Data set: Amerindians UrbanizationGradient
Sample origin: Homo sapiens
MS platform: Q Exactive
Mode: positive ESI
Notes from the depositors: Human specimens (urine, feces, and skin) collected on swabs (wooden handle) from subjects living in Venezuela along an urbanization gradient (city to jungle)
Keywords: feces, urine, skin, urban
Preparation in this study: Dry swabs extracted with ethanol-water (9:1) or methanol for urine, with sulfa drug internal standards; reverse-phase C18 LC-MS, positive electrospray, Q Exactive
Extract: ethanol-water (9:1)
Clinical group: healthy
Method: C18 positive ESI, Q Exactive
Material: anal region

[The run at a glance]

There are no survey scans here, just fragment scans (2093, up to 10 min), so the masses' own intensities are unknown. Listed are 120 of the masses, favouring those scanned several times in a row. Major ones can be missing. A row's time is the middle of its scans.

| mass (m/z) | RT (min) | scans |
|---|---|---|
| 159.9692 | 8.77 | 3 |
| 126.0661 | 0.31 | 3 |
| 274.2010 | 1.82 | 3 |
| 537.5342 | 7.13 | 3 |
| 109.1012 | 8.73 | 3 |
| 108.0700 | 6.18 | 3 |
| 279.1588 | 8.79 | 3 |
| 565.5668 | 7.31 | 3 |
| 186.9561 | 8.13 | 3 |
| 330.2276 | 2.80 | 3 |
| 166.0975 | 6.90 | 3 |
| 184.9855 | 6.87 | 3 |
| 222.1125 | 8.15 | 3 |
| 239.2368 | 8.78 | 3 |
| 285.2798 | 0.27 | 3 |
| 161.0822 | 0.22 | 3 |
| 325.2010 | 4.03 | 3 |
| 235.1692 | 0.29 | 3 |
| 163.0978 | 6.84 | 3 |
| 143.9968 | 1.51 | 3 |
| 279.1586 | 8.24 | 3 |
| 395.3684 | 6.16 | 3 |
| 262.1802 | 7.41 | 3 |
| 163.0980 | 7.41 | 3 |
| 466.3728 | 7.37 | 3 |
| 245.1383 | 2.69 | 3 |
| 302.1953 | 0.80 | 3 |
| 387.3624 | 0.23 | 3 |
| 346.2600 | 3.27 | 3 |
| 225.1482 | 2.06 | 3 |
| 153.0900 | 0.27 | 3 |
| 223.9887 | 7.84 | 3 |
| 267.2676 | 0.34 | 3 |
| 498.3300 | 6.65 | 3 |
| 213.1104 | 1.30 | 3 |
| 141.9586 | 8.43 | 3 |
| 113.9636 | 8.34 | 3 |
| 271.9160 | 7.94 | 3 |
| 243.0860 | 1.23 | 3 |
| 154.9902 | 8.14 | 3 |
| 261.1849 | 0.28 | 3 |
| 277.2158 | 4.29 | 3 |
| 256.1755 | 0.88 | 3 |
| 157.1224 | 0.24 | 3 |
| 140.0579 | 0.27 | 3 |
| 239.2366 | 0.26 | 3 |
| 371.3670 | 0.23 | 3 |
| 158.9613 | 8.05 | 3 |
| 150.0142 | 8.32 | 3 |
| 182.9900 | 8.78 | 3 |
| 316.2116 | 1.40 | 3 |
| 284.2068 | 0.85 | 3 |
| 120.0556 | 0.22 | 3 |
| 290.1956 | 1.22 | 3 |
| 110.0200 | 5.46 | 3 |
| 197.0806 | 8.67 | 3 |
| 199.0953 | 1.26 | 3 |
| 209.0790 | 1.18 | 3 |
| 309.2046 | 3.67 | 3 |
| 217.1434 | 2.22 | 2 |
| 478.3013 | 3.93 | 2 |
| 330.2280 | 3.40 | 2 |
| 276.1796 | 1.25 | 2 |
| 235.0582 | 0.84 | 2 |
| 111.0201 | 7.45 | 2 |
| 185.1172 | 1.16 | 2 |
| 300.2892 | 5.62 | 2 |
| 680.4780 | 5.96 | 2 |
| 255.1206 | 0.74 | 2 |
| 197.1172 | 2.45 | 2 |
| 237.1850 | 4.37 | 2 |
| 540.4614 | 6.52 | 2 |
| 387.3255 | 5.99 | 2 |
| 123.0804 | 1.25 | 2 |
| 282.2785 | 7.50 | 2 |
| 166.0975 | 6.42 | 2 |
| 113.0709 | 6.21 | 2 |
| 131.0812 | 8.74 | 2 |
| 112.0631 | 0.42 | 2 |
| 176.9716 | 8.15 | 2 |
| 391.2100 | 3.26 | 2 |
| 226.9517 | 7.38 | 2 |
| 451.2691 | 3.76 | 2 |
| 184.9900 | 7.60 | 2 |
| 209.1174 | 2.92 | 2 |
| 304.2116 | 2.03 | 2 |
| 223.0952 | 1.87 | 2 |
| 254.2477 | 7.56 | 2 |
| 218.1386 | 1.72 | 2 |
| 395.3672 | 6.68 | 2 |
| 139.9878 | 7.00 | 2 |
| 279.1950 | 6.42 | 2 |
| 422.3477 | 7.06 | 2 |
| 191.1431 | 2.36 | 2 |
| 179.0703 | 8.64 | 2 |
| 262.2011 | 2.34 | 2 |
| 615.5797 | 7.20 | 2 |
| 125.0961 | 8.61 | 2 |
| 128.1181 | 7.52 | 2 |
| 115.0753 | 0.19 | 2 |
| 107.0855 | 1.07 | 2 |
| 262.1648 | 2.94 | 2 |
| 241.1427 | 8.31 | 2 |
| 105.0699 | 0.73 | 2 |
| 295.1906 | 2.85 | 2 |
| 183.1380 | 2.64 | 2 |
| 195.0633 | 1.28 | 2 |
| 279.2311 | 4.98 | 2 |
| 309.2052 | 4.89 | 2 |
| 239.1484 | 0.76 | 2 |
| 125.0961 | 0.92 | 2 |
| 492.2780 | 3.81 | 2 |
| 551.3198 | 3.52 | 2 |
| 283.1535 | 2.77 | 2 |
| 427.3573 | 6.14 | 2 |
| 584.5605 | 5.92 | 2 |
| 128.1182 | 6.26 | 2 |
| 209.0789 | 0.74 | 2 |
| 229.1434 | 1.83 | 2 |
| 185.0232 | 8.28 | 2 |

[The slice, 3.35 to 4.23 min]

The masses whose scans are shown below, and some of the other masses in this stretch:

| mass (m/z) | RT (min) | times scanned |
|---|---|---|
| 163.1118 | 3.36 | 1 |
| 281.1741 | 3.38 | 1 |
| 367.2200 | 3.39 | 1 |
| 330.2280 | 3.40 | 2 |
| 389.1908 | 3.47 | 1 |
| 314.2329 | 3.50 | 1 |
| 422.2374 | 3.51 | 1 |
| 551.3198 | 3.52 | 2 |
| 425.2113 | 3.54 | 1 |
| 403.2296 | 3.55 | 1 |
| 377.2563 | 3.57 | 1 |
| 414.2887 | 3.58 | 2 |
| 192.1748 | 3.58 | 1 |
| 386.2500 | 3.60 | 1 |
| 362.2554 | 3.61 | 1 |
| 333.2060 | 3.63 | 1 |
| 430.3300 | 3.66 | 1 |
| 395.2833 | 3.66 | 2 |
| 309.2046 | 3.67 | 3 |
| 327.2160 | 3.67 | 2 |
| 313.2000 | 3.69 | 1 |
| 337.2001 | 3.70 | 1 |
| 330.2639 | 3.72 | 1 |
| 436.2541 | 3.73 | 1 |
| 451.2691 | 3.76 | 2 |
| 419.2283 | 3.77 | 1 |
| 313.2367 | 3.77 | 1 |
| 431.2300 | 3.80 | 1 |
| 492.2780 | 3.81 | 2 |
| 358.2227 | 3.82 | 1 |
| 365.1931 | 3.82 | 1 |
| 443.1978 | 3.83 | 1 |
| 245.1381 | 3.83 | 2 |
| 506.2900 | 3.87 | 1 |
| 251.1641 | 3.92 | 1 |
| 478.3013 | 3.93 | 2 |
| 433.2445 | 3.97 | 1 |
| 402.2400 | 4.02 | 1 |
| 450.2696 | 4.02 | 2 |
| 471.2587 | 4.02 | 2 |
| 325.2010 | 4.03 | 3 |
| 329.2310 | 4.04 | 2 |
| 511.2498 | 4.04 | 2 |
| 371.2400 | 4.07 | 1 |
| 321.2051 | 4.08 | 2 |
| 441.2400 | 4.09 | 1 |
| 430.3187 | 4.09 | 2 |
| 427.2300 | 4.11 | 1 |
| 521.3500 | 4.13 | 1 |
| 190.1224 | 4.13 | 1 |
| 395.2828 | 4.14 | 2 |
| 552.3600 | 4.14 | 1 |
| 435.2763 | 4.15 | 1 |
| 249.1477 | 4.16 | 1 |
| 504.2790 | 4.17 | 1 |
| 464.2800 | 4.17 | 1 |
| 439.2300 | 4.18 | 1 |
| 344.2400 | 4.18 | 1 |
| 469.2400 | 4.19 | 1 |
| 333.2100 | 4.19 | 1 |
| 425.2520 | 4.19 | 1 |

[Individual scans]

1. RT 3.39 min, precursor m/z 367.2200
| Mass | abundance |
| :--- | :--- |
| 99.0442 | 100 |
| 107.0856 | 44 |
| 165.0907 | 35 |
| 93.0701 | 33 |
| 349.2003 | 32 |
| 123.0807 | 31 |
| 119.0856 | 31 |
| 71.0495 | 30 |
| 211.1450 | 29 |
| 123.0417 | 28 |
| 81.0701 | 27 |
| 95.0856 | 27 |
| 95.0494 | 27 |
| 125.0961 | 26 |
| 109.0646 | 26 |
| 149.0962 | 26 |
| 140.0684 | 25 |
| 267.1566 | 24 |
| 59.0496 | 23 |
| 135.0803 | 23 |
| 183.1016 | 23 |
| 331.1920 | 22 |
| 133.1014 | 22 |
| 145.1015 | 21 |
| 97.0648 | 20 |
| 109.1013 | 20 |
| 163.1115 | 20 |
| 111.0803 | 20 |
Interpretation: By mass alone: 149.0962 C10H13O+, 145.1015 C11H13+, 119.0856 C9H11+, 109.1013 C8H13+, 107.0856 C8H11+, 99.0442 C5H7O2+, 97.0648 C6H9O+, 95.0856 C7H11+, 95.0494 C6H7O+, 93.0701 C7H9+, 81.0701 C6H9+, 71.0495 C4H7O+, 59.0496 C3H7O+. No confident formula. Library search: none.

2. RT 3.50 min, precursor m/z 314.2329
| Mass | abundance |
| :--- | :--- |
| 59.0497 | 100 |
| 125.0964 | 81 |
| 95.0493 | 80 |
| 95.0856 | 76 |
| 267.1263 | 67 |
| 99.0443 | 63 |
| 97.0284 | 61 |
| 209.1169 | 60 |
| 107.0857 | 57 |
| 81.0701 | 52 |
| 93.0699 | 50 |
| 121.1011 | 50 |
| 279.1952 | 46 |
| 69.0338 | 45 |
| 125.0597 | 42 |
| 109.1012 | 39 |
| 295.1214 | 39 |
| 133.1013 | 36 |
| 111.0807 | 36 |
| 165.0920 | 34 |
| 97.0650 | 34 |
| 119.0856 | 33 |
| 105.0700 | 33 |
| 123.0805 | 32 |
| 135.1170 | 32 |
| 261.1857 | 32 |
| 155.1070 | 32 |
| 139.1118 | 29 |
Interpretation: Ion C17H32NO4+, likely [M+NH4]+ of C17H28O4; structure open.
Peak assignments:
  279.1952 C17H27O3+ loss of H2O + NH3
  261.1857 C17H25O2+ loss of 2 H2O + NH3
  165.0920 C10H13O2+
  155.1070 C9H15O2+
  139.1118 C9H15O+
  135.1170 C10H15+
  125.0597 C7H9O2+
  119.0856 C9H11+
  111.0807 C7H11O+
  109.1012 C8H13+
  107.0857 C8H11+
  105.0700 C8H9+
  99.0443 C5H7O2+
  97.0650 C6H9O+
  97.0284 C5H5O2+
  95.0856 C7H11+
  95.0493 C6H7O+
  93.0699 C7H9+
  81.0701 C6H9+
  69.0338 C4H5O+
  59.0497 C3H7O+

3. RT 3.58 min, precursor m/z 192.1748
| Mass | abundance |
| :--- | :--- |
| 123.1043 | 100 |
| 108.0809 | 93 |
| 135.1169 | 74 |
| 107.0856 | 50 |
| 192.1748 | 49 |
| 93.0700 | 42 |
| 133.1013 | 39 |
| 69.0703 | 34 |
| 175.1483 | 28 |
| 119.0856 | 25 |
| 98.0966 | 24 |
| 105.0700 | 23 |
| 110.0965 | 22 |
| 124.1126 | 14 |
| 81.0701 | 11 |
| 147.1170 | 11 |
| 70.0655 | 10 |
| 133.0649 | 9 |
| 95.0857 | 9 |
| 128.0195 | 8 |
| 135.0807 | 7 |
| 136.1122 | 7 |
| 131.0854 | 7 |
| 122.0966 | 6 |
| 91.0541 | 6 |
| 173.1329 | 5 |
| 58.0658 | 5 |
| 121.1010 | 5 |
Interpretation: The ion is C13H22N+.
Peak assignments:
  192.1748 C13H22N+ precursor
  175.1483 C13H19+ loss of NH3
  147.1170 C11H15+ loss of C2H7N
  136.1122 C9H14N+ loss of C4H8
  135.1169 C10H15+ loss of C3H7N
  124.1126 C8H14N+ loss of C5H8
  122.0966 C8H12N+ loss of C5H10
  119.0856 C9H11+ loss of C4H11N
  110.0965 C7H12N+ loss of C6H10
  108.0809 C7H10N+ loss of C6H12
  107.0856 C8H11+ loss of C5H11N
  105.0700 C8H9+ loss of C5H13N
  98.0966 C6H12N+ loss of C7H10
  95.0857 C7H11+ loss of C6H11N
  93.0700 C7H9+ loss of C6H13N
  91.0541 C7H7+
  81.0701 C6H9+
  70.0655 C4H8N+
  69.0703 C5H9+
  58.0658 C3H8N+

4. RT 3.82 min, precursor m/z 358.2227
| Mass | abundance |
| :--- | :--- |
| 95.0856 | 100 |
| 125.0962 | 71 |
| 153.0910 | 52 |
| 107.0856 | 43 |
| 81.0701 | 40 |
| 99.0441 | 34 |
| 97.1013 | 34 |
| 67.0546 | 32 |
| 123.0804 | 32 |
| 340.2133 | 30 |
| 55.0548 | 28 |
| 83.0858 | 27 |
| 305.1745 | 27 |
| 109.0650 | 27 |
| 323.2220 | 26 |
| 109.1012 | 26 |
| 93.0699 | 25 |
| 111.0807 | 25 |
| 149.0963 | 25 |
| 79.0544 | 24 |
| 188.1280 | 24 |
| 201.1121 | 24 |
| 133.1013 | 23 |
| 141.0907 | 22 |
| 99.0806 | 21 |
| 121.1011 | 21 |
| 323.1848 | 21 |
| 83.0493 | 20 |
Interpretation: The ion is C18H32NO6+.
Peak assignments:
  340.2133 C18H30NO5+ loss of H2O
  323.1848 C18H27O5+ loss of H2O + NH3
  305.1745 C18H25O4+ loss of 2 H2O + NH3
  201.1121 C10H17O4+
  188.1280 C9H18NO3+
  153.0910 C9H13O2+
  149.0963 C10H13O+
  141.0907 C8H13O2+
  111.0807 C7H11O+
  109.1012 C8H13+
  109.0650 C7H9O+
  107.0856 C8H11+
  99.0806 C6H11O+
  99.0441 C5H7O2+
  97.1013 C7H13+
  95.0856 C7H11+
  93.0699 C7H9+
  83.0858 C6H11+
  83.0493 C5H7O+
  81.0701 C6H9+
  79.0544 C6H7+
  67.0546 C5H7+
  55.0548 C4H7+

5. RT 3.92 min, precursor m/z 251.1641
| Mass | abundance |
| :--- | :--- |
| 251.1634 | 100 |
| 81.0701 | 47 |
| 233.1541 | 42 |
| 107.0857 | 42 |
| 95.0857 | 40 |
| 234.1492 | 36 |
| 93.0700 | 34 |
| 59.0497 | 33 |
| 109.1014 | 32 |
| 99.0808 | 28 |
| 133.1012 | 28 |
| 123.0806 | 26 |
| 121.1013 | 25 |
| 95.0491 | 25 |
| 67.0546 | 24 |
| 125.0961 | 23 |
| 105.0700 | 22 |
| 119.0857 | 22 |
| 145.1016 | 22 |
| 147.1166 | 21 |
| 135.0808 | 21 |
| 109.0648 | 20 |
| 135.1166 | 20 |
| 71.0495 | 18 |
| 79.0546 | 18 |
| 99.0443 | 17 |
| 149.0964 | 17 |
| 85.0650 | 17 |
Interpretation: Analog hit: FA 18:3;O2 | [M+H-H2O]+ | delta -42.0470 | -C3H6. 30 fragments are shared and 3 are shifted. Ion formula C15H23O3+. The scaffold is a hypothesis.
Peak assignments:
  251.1634 C15H23O3+ precursor
  233.1541 C15H21O2+ loss of H2O
  149.0964 C10H13O+
  147.1166 C11H15+
  145.1016 C11H13+
  135.1166 C10H15+
  135.0808 C9H11O+
  119.0857 C9H11+
  109.1014 C8H13+
  109.0648 C7H9O+
  107.0857 C8H11+
  105.0700 C8H9+
  95.0857 C7H11+
  95.0491 C6H7O+
  93.0700 C7H9+
  85.0650 C5H9O+
  81.0701 C6H9+
  79.0546 C6H7+
  71.0495 C4H7O+
  67.0546 C5H7+

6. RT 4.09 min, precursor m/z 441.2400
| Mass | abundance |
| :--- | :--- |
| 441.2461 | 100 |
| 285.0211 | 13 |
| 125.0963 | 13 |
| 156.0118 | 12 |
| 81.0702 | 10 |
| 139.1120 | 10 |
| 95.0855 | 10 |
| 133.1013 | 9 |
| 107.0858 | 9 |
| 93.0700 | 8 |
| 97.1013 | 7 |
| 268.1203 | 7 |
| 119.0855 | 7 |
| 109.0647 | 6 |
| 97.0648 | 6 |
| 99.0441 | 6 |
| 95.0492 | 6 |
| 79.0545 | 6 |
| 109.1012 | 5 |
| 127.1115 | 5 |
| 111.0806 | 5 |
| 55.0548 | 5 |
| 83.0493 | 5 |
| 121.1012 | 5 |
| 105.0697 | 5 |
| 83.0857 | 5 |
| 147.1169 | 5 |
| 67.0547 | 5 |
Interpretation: By mass alone: 147.1169 C11H15+, 139.1120 C9H15O+, 119.0855 C9H11+, 111.0806 C7H11O+, 109.1012 C8H13+, 107.0858 C8H11+, 105.0697 C8H9+, 99.0441 C5H7O2+, 97.1013 C7H13+, 97.0648 C6H9O+, 95.0855 C7H11+, 95.0492 C6H7O+, 93.0700 C7H9+, 83.0857 C6H11+, 83.0493 C5H7O+, 81.0702 C6H9+, 79.0545 C6H7+, 67.0547 C5H7+, 55.0548 C4H7+. No confident formula. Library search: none.

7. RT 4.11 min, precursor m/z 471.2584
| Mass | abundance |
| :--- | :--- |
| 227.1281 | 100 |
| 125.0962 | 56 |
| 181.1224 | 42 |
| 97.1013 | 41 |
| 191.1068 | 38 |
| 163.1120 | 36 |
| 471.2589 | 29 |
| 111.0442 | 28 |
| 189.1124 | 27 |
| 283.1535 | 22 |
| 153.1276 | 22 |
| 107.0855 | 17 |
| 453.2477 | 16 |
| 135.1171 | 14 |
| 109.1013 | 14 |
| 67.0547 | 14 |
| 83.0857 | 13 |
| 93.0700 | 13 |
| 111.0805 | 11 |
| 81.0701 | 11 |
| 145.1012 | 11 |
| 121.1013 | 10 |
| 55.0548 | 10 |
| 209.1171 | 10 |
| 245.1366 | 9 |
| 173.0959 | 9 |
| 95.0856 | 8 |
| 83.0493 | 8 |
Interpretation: Tentative composition C24H39O9+.
Peak assignments:
  471.2589 C24H39O9+ precursor
  453.2477 C24H37O8+ loss of H2O
  283.1535 C15H23O5+
  227.1281 C12H19O4+
  209.1171 C12H17O3+
  191.1068 C12H15O2+
  189.1124 C9H17O4+
  181.1224 C11H17O2+
  173.0959 C12H13O+
  163.1120 C11H15O+
  153.1276 C10H17O+
  145.1012 C11H13+
  135.1171 C10H15+
  111.0805 C7H11O+
  111.0442 C6H7O2+
  109.1013 C8H13+
  107.0855 C8H11+
  97.1013 C7H13+
  95.0856 C7H11+
  93.0700 C7H9+
  83.0857 C6H11+
  83.0493 C5H7O+
  81.0701 C6H9+
  67.0547 C5H7+
  55.0548 C4H7+

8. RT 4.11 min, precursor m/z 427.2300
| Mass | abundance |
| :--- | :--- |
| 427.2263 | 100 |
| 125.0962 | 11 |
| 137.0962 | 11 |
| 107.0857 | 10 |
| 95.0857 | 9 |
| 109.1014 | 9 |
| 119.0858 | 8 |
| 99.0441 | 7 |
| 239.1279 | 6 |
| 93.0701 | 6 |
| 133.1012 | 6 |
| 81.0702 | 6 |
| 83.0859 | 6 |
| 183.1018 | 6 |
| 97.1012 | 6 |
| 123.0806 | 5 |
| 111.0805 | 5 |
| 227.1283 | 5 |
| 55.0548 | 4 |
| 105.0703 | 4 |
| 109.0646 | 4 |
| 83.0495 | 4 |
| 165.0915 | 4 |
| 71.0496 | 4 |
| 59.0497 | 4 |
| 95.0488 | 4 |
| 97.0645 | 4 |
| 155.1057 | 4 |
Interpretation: Candidate ion formulas, none certain: C20H36NaO8+, score 0.54. The first would be C20H36O8 as [M+Na]+. Assuming C20H36NaO8+: fragments: 239.1279 C13H19O4+, 227.1283 C12H19O4+, 183.1018 C10H15O3+, 165.0915 C10H13O2+, 137.0962 C9H13O+, 119.0858 C9H11+, 111.0805 C7H11O+, 109.1014 C8H13+, 109.0646 C7H9O+, 107.0857 C8H11+, 105.0703 C8H9+, 99.0441 C5H7O2+, 97.1012 C7H13+, 97.0645 C6H9O+, 95.0857 C7H11+, 95.0488 C6H7O+, 93.0701 C7H9+, 83.0859 C6H11+, 83.0495 C5H7O+, 81.0702 C6H9+, 71.0496 C4H7O+, 59.0497 C3H7O+, 55.0548 C4H7+. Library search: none.

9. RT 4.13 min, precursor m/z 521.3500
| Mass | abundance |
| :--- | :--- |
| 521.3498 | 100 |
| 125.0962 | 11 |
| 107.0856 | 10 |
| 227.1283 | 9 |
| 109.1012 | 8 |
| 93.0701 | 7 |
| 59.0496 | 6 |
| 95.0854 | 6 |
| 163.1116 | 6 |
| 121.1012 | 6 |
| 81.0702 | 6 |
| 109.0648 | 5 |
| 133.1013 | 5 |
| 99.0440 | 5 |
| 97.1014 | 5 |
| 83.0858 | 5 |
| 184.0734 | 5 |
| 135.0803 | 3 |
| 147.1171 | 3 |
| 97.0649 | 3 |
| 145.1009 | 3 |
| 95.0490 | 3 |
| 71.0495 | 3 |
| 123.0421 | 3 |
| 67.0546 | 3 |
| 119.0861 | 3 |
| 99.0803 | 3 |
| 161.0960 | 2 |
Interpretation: By mass alone: 147.1171 C11H15+, 145.1009 C11H13+, 119.0861 C9H11+, 109.1012 C8H13+, 109.0648 C7H9O+, 107.0856 C8H11+, 99.0440 C5H7O2+, 97.1014 C7H13+, 97.0649 C6H9O+, 95.0854 C7H11+, 93.0701 C7H9+, 83.0858 C6H11+, 81.0702 C6H9+, 71.0495 C4H7O+, 67.0546 C5H7+, 59.0496 C3H7O+. Candidate ion formulas, none certain: C27H53O7S+, score 0.09. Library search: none.

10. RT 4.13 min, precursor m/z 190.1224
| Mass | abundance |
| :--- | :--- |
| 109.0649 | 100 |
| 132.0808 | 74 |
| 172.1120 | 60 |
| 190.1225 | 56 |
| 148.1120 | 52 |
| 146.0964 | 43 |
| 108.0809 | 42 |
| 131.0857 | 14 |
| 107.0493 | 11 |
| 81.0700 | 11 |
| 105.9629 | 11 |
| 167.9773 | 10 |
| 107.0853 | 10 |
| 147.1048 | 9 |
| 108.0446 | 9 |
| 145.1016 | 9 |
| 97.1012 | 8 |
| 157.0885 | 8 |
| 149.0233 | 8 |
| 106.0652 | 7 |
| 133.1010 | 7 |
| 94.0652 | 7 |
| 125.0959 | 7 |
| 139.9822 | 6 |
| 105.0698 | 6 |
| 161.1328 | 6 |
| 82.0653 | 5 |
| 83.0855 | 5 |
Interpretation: Ion C12H16NO+, likely [M+H]+ of C12H15NO; structure open.
Peak assignments:
  190.1225 C12H16NO+ precursor
  172.1120 C12H14N+ loss of H2O
  148.1120 C10H14N+ loss of C2H2O
  146.0964 C10H12N+ loss of C2H4O
  145.1016 C11H13+ loss of CH3NO
  132.0808 C9H10N+ loss of C3H6O
  131.0857 C10H11+ loss of C2H5NO
  109.0649 C7H9O+ loss of C5H7N
  108.0809 C7H10N+ loss of C5H6O
  108.0446 C6H6NO+ loss of C6H10
  107.0853 C8H11+ loss of C4H5NO
  107.0493 C7H7O+ loss of C5H9N
  106.0652 C7H8N+ loss of C5H8O
  105.0698 C8H9+ loss of C4H7NO
  97.1012 C7H13+ loss of C5H3NO
  94.0652 C6H8N+ loss of C6H8O
  83.0855 C6H11+
  82.0653 C5H8N+
  81.0700 C6H9+

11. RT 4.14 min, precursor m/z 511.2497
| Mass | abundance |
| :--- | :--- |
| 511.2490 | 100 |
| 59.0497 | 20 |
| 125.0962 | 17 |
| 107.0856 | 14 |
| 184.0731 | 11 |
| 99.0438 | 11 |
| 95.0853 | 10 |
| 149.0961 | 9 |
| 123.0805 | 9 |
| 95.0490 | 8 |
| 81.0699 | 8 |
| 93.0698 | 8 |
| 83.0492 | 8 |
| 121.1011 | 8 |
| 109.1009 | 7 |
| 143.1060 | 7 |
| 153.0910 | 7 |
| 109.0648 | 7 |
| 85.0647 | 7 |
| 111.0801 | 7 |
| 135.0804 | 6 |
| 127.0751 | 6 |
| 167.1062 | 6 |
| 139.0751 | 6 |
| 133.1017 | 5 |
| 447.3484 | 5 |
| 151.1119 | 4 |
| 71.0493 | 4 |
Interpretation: Candidate ion formulas, none certain: C21H39N2O12+, score 0.72. Assuming C21H39N2O12+: assigned ions: 167.1062 C10H15O2+, 153.0910 C9H13O2+, 151.1119 C10H15O+, 149.0961 C10H13O+, 143.1060 C8H15O2+, 139.0751 C8H11O2+, 135.0804 C9H11O+, 127.0751 C7H11O2+, 111.0801 C7H11O+, 109.1009 C8H13+, 109.0648 C7H9O+, 107.0856 C8H11+, 99.0438 C5H7O2+, 95.0853 C7H11+, 95.0490 C6H7O+, 93.0698 C7H9+, 85.0647 C5H9O+, 83.0492 C5H7O+, 81.0699 C6H9+, 71.0493 C4H7O+, 59.0497 C3H7O+. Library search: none.

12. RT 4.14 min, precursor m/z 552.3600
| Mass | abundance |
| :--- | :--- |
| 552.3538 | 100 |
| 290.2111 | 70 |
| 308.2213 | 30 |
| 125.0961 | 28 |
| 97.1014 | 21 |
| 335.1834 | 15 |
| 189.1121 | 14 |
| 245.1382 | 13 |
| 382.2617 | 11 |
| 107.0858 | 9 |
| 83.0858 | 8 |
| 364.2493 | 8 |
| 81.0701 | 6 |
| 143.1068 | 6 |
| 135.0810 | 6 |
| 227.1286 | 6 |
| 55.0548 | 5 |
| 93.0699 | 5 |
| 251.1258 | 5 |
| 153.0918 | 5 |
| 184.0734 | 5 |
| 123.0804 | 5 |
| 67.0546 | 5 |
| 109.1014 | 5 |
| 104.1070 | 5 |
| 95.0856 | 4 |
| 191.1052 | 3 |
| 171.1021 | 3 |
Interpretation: By mass alone: 153.0918 C9H13O2+, 143.1068 C8H15O2+, 135.0810 C9H11O+, 109.1014 C8H13+, 107.0858 C8H11+, 104.1070 C5H14NO+, 97.1014 C7H13+, 95.0856 C7H11+, 93.0699 C7H9+, 83.0858 C6H11+, 81.0701 C6H9+, 67.0546 C5H7+, 55.0548 C4H7+. No confident formula. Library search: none.

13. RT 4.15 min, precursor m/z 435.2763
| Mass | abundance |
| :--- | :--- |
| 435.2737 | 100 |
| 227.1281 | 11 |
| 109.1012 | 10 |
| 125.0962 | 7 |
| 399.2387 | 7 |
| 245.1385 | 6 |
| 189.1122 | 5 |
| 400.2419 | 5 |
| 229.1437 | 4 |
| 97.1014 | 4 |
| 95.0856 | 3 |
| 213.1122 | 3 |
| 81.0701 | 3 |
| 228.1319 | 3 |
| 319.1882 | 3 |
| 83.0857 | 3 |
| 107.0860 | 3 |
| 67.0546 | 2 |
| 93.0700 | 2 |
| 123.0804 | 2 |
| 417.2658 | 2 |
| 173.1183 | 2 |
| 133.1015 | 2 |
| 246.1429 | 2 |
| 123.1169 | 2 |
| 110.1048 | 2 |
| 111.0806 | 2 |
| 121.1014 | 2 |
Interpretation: Losses from the precursor: H2O to 417.2658. By mass alone: 123.1169 C9H15+, 111.0806 C7H11O+, 109.1012 C8H13+, 107.0860 C8H11+, 97.1014 C7H13+, 95.0856 C7H11+, 93.0700 C7H9+, 83.0857 C6H11+, 81.0701 C6H9+, 67.0546 C5H7+. Candidate ion formulas, none certain: C25H39O6+, score 0.48. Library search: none.

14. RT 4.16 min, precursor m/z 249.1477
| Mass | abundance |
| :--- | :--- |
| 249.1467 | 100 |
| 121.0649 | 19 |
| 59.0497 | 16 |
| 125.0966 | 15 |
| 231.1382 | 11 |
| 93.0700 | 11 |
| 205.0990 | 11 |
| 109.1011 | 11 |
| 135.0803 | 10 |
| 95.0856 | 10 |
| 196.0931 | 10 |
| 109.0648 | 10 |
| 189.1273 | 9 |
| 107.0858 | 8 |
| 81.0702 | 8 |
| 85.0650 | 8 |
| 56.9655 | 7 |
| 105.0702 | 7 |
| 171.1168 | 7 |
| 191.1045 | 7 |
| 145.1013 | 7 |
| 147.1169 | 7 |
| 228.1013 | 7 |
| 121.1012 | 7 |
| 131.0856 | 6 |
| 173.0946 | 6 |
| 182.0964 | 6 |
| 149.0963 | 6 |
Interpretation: Losses from the precursor: H2O to 231.1382, C2H4O2 to 189.1273. Candidate ion formulas, none certain: C15H21O3+, score 0.84. Assuming C15H21O3+: peaks explained: 231.1382 C15H19O2+, 189.1273 C13H17O+, 171.1168 C13H15+, 149.0963 C10H13O+, 147.1169 C11H15+, 145.1013 C11H13+, 135.0803 C9H11O+, 131.0856 C10H11+, 121.0649 C8H9O+, 109.1011 C8H13+, 109.0648 C7H9O+, 107.0858 C8H11+, 105.0702 C8H9+, 95.0856 C7H11+, 93.0700 C7H9+, 85.0650 C5H9O+, 81.0702 C6H9+, 59.0497 C3H7O+. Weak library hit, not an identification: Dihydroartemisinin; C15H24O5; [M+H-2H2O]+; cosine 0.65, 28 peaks. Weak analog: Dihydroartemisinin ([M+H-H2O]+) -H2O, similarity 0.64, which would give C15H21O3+.

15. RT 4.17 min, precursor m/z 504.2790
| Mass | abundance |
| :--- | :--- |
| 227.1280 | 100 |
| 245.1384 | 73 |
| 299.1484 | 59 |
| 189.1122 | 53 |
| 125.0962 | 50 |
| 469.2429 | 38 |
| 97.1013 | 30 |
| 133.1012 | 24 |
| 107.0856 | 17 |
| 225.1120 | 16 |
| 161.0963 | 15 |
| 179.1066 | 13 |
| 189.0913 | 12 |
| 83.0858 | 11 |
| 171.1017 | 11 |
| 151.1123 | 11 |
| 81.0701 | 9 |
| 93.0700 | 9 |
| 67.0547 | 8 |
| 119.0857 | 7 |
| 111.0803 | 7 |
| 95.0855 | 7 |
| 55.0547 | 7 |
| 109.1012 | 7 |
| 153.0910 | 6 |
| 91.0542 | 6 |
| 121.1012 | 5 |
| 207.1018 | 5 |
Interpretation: Losses from the precursor: H2O + NH3 to 469.2429. By mass alone: 171.1017 C9H15O3+, 151.1123 C10H15O+, 119.0857 C9H11+, 109.1012 C8H13+, 107.0856 C8H11+, 97.1013 C7H13+, 95.0855 C7H11+, 93.0700 C7H9+, 91.0542 C7H7+, 83.0858 C6H11+, 81.0701 C6H9+, 67.0547 C5H7+, 55.0547 C4H7+. Candidate ion formulas, none certain: C24H42NO10+, score 0.40. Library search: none.

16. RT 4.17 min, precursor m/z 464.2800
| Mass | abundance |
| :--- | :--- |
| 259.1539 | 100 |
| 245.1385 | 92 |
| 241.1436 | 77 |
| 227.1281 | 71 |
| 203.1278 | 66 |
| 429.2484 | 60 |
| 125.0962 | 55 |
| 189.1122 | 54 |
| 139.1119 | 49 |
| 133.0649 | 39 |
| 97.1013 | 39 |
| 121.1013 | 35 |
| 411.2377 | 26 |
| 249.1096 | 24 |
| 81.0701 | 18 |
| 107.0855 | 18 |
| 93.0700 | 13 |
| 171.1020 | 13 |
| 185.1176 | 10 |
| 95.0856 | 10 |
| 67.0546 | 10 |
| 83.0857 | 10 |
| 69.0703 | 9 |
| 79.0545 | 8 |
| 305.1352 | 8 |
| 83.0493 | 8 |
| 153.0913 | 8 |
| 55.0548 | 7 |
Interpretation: By mass alone: 171.1020 C9H15O3+, 139.1119 C9H15O+, 107.0855 C8H11+, 97.1013 C7H13+, 95.0856 C7H11+, 93.0700 C7H9+, 83.0857 C6H11+, 83.0493 C5H7O+, 81.0701 C6H9+, 79.0545 C6H7+, 69.0703 C5H9+, 67.0546 C5H7+, 55.0548 C4H7+. No confident formula. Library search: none.

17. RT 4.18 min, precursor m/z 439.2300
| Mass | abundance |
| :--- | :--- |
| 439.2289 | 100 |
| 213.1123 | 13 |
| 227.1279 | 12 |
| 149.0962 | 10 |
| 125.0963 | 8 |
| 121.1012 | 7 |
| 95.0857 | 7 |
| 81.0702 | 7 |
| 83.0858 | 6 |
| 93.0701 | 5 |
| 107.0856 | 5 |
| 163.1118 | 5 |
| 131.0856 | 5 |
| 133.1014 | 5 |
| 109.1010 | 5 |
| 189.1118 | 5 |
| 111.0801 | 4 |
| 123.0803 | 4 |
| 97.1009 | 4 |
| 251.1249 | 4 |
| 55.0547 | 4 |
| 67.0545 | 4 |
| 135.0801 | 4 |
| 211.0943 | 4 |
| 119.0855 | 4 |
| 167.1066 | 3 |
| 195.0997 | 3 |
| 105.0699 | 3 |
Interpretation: Ion C21H36NaO8+, likely [M+Na]+ of C21H36O8; structure open. This scan alone may not settle the call.
Peak assignments:
  439.2289 C21H36NaO8+ precursor
  251.1249 C12H20NaO4+
  227.1279 C12H19O4+
  213.1123 C11H17O4+
  211.0943 C9H16NaO4+
  195.0997 C9H16NaO3+
  189.1118 C9H17O4+
  167.1066 C10H15O2+
  163.1118 C11H15O+
  149.0962 C10H13O+
  135.0801 C9H11O+
  131.0856 C10H11+
  119.0855 C9H11+
  111.0801 C7H11O+
  109.1010 C8H13+
  107.0856 C8H11+
  105.0699 C8H9+
  97.1009 C7H13+
  95.0857 C7H11+
  93.0701 C7H9+
  83.0858 C6H11+
  81.0702 C6H9+
  67.0545 C5H7+
  55.0547 C4H7+

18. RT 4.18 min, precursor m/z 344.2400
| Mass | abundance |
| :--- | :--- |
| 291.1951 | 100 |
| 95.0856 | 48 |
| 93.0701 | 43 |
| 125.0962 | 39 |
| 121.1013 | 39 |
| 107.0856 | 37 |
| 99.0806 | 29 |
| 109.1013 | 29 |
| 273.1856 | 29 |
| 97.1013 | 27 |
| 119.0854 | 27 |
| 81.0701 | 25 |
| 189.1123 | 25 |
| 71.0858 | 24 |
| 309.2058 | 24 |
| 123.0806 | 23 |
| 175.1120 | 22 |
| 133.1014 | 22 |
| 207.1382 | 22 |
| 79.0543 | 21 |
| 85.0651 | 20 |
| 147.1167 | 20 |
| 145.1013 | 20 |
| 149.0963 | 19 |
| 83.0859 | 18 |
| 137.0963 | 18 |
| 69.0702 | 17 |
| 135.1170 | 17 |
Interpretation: By mass alone: 147.1167 C11H15+, 145.1013 C11H13+, 137.0963 C9H13O+, 135.1170 C10H15+, 119.0854 C9H11+, 109.1013 C8H13+, 107.0856 C8H11+, 99.0806 C6H11O+, 97.1013 C7H13+, 95.0856 C7H11+, 93.0701 C7H9+, 85.0651 C5H9O+, 83.0859 C6H11+, 81.0701 C6H9+, 79.0543 C6H7+, 71.0858 C5H11+, 69.0702 C5H9+. No confident formula. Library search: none.

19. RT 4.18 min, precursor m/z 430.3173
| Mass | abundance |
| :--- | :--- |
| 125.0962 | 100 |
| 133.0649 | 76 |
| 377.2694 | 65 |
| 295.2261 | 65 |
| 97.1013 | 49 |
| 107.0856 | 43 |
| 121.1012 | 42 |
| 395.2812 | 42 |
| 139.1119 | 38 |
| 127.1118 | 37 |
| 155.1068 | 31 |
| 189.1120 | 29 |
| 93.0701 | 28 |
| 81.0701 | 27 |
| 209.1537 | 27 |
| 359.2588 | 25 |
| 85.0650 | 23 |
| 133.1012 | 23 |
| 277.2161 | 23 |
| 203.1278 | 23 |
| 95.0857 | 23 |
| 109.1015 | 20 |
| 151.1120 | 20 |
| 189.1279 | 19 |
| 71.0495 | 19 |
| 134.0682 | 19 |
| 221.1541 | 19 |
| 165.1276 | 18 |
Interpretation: Ion C23H44NO6+, likely [M+NH4]+ of C23H40O6; structure open.
Peak assignments:
  395.2812 C23H39O5+ loss of H2O + NH3
  377.2694 C23H37O4+ loss of 2 H2O + NH3
  359.2588 C23H35O3+
  295.2261 C18H31O3+
  221.1541 C14H21O2+
  209.1537 C13H21O2+
  203.1278 C10H19O4+
  189.1279 C13H17O+
  189.1120 C9H17O4+
  165.1276 C11H17O+
  155.1068 C9H15O2+
  151.1120 C10H15O+
  139.1119 C9H15O+
  133.0649 C9H9O+
  127.1118 C8H15O+
  109.1015 C8H13+
  107.0856 C8H11+
  97.1013 C7H13+
  95.0857 C7H11+
  93.0701 C7H9+
  85.0650 C5H9O+
  81.0701 C6H9+
  71.0495 C4H7O+

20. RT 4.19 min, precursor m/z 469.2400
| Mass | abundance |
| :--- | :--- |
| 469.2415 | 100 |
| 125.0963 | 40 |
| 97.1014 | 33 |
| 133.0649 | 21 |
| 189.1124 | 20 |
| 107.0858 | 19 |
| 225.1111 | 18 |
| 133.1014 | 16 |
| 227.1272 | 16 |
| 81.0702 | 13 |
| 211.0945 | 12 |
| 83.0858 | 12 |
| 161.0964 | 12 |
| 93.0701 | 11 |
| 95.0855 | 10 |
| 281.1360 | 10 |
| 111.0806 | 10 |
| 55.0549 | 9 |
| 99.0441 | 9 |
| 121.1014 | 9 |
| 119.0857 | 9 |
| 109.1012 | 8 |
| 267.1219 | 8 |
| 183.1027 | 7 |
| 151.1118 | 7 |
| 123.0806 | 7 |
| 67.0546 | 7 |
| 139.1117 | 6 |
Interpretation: Ion C22H38NaO9+, likely [M+Na]+ of C22H38O9; structure open. This scan alone may not settle the call.
Peak assignments:
  469.2415 C22H38NaO9+ precursor
  281.1360 C13H22NaO5+
  267.1219 C14H19O5+
  227.1272 C12H19O4+
  211.0945 C9H16NaO4+
  189.1124 C9H17O4+
  183.1027 C10H15O3+
  161.0964 C11H13O+
  151.1118 C10H15O+
  139.1117 C9H15O+
  133.0649 C9H9O+
  119.0857 C9H11+
  111.0806 C7H11O+
  109.1012 C8H13+
  107.0858 C8H11+
  99.0441 C5H7O2+
  97.1014 C7H13+
  95.0855 C7H11+
  93.0701 C7H9+
  83.0858 C6H11+
  81.0702 C6H9+
  67.0546 C5H7+
  55.0549 C4H7+

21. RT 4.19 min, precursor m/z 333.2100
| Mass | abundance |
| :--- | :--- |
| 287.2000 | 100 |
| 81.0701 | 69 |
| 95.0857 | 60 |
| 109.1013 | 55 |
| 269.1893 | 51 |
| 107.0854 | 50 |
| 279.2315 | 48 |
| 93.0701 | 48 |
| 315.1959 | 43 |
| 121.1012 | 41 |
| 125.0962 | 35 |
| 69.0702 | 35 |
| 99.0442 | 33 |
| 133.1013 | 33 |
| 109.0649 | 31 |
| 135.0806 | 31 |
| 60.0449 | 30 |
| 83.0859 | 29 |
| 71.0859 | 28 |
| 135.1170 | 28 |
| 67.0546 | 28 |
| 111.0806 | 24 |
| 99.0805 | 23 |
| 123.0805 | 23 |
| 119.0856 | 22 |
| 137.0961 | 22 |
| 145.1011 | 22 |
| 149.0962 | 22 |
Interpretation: By mass alone: 145.1011 C11H13+, 135.1170 C10H15+, 119.0856 C9H11+, 111.0806 C7H11O+, 109.1013 C8H13+, 109.0649 C7H9O+, 107.0854 C8H11+, 99.0805 C6H11O+, 99.0442 C5H7O2+, 95.0857 C7H11+, 93.0701 C7H9+, 83.0859 C6H11+, 81.0701 C6H9+, 71.0859 C5H11+, 69.0702 C5H9+, 67.0546 C5H7+, 60.0449 C2H6NO+. No confident formula. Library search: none.

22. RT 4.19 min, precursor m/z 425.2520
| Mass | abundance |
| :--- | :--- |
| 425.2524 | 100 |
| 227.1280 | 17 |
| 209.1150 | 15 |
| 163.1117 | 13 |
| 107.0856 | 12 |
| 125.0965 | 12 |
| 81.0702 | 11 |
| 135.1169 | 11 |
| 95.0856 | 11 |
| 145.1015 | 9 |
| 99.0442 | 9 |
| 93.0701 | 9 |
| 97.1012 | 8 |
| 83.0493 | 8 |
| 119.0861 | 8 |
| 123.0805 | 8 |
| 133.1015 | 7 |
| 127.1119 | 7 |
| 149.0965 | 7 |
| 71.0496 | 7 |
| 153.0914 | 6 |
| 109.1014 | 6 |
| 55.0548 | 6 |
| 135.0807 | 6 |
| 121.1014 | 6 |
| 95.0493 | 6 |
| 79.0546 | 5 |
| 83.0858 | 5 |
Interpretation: Ion C21H38NaO7+, likely [M+Na]+ of C21H38O7; structure open. This scan alone may not settle the call.
Peak assignments:
  425.2524 C21H38NaO7+ precursor
  227.1280 C12H19O4+
  209.1150 C10H18NaO3+
  163.1117 C11H15O+
  153.0914 C9H13O2+
  149.0965 C10H13O+
  145.1015 C11H13+
  135.1169 C10H15+
  135.0807 C9H11O+
  127.1119 C8H15O+
  119.0861 C9H11+
  109.1014 C8H13+
  107.0856 C8H11+
  99.0442 C5H7O2+
  97.1012 C7H13+
  95.0856 C7H11+
  95.0493 C6H7O+
  93.0701 C7H9+
  83.0858 C6H11+
  83.0493 C5H7O+
  81.0702 C6H9+
  79.0546 C6H7+
  71.0496 C4H7O+
  55.0548 C4H7+

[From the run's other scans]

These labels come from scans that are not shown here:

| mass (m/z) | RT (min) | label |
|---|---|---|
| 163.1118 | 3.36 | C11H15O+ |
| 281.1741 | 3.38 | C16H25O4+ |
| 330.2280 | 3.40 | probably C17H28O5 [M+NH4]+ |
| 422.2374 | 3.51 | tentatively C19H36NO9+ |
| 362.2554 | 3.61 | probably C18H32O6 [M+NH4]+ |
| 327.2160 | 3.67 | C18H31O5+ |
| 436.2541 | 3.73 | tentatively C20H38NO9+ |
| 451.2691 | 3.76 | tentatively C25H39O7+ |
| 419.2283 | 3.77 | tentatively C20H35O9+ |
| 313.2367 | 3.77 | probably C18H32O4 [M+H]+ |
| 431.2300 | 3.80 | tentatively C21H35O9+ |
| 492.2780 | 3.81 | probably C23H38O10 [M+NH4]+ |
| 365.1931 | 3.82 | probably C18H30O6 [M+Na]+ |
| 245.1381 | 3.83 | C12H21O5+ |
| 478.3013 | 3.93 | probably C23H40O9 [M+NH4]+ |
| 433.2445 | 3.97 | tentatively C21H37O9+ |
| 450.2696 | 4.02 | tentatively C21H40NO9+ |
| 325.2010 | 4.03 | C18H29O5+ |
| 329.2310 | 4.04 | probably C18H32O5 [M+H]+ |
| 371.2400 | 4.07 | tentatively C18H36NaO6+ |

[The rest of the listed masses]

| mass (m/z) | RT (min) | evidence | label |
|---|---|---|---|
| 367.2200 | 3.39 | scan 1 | unknown |
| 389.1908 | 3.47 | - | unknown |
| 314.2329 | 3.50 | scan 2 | probably C17H28O4 [M+NH4]+ |
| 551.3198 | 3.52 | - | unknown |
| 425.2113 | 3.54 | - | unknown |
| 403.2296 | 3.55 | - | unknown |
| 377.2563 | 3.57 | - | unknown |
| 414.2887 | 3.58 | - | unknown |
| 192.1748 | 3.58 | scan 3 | C13H22N+ |
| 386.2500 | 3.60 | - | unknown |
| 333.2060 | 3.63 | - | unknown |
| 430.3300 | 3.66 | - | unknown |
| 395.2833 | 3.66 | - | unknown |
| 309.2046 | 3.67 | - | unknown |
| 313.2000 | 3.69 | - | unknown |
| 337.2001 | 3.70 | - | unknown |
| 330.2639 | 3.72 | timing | probably [M+NH4]+ of the molecule that gives 313.2367 (C18H32O4) |
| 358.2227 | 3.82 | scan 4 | C18H32NO6+ |
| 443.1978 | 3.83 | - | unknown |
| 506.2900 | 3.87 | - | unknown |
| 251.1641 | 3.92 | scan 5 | C15H23O3+ |
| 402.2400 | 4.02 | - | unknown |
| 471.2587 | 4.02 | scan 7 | tentatively C24H39O9+ |
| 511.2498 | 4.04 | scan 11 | unknown |
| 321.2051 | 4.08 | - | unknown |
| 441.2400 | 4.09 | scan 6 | unknown |
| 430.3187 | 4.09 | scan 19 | probably C23H40O6 [M+NH4]+ |
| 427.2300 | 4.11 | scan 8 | unknown |
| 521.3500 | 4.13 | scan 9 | unknown |
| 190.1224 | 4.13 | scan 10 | probably C12H15NO [M+H]+ |
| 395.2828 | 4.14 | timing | probably [M+H-H2O]+ of the molecule that gives 430.3187 (C23H40O6) |
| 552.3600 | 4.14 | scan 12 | unknown |
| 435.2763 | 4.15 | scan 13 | unknown |
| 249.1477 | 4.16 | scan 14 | unknown |
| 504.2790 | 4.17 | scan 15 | unknown |
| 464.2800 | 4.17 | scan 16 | unknown |
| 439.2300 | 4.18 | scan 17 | probably C21H36O8 [M+Na]+ |
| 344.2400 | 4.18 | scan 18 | unknown |
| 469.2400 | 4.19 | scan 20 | probably C22H38O9 [M+Na]+ |
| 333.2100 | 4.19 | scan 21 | unknown |
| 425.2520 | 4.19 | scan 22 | probably C21H38O7 [M+Na]+ |

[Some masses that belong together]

- At 3.77 min, 2 masses probably come from one molecule, C18H32O4: 313.2367 [M+H]+ and 330.2639 [M+NH4]+.
- At 4.09 min, 2 masses probably come from one molecule, C23H40O6: 430.3187 [M+NH4]+ and 395.2828 [M+H-H2O]+.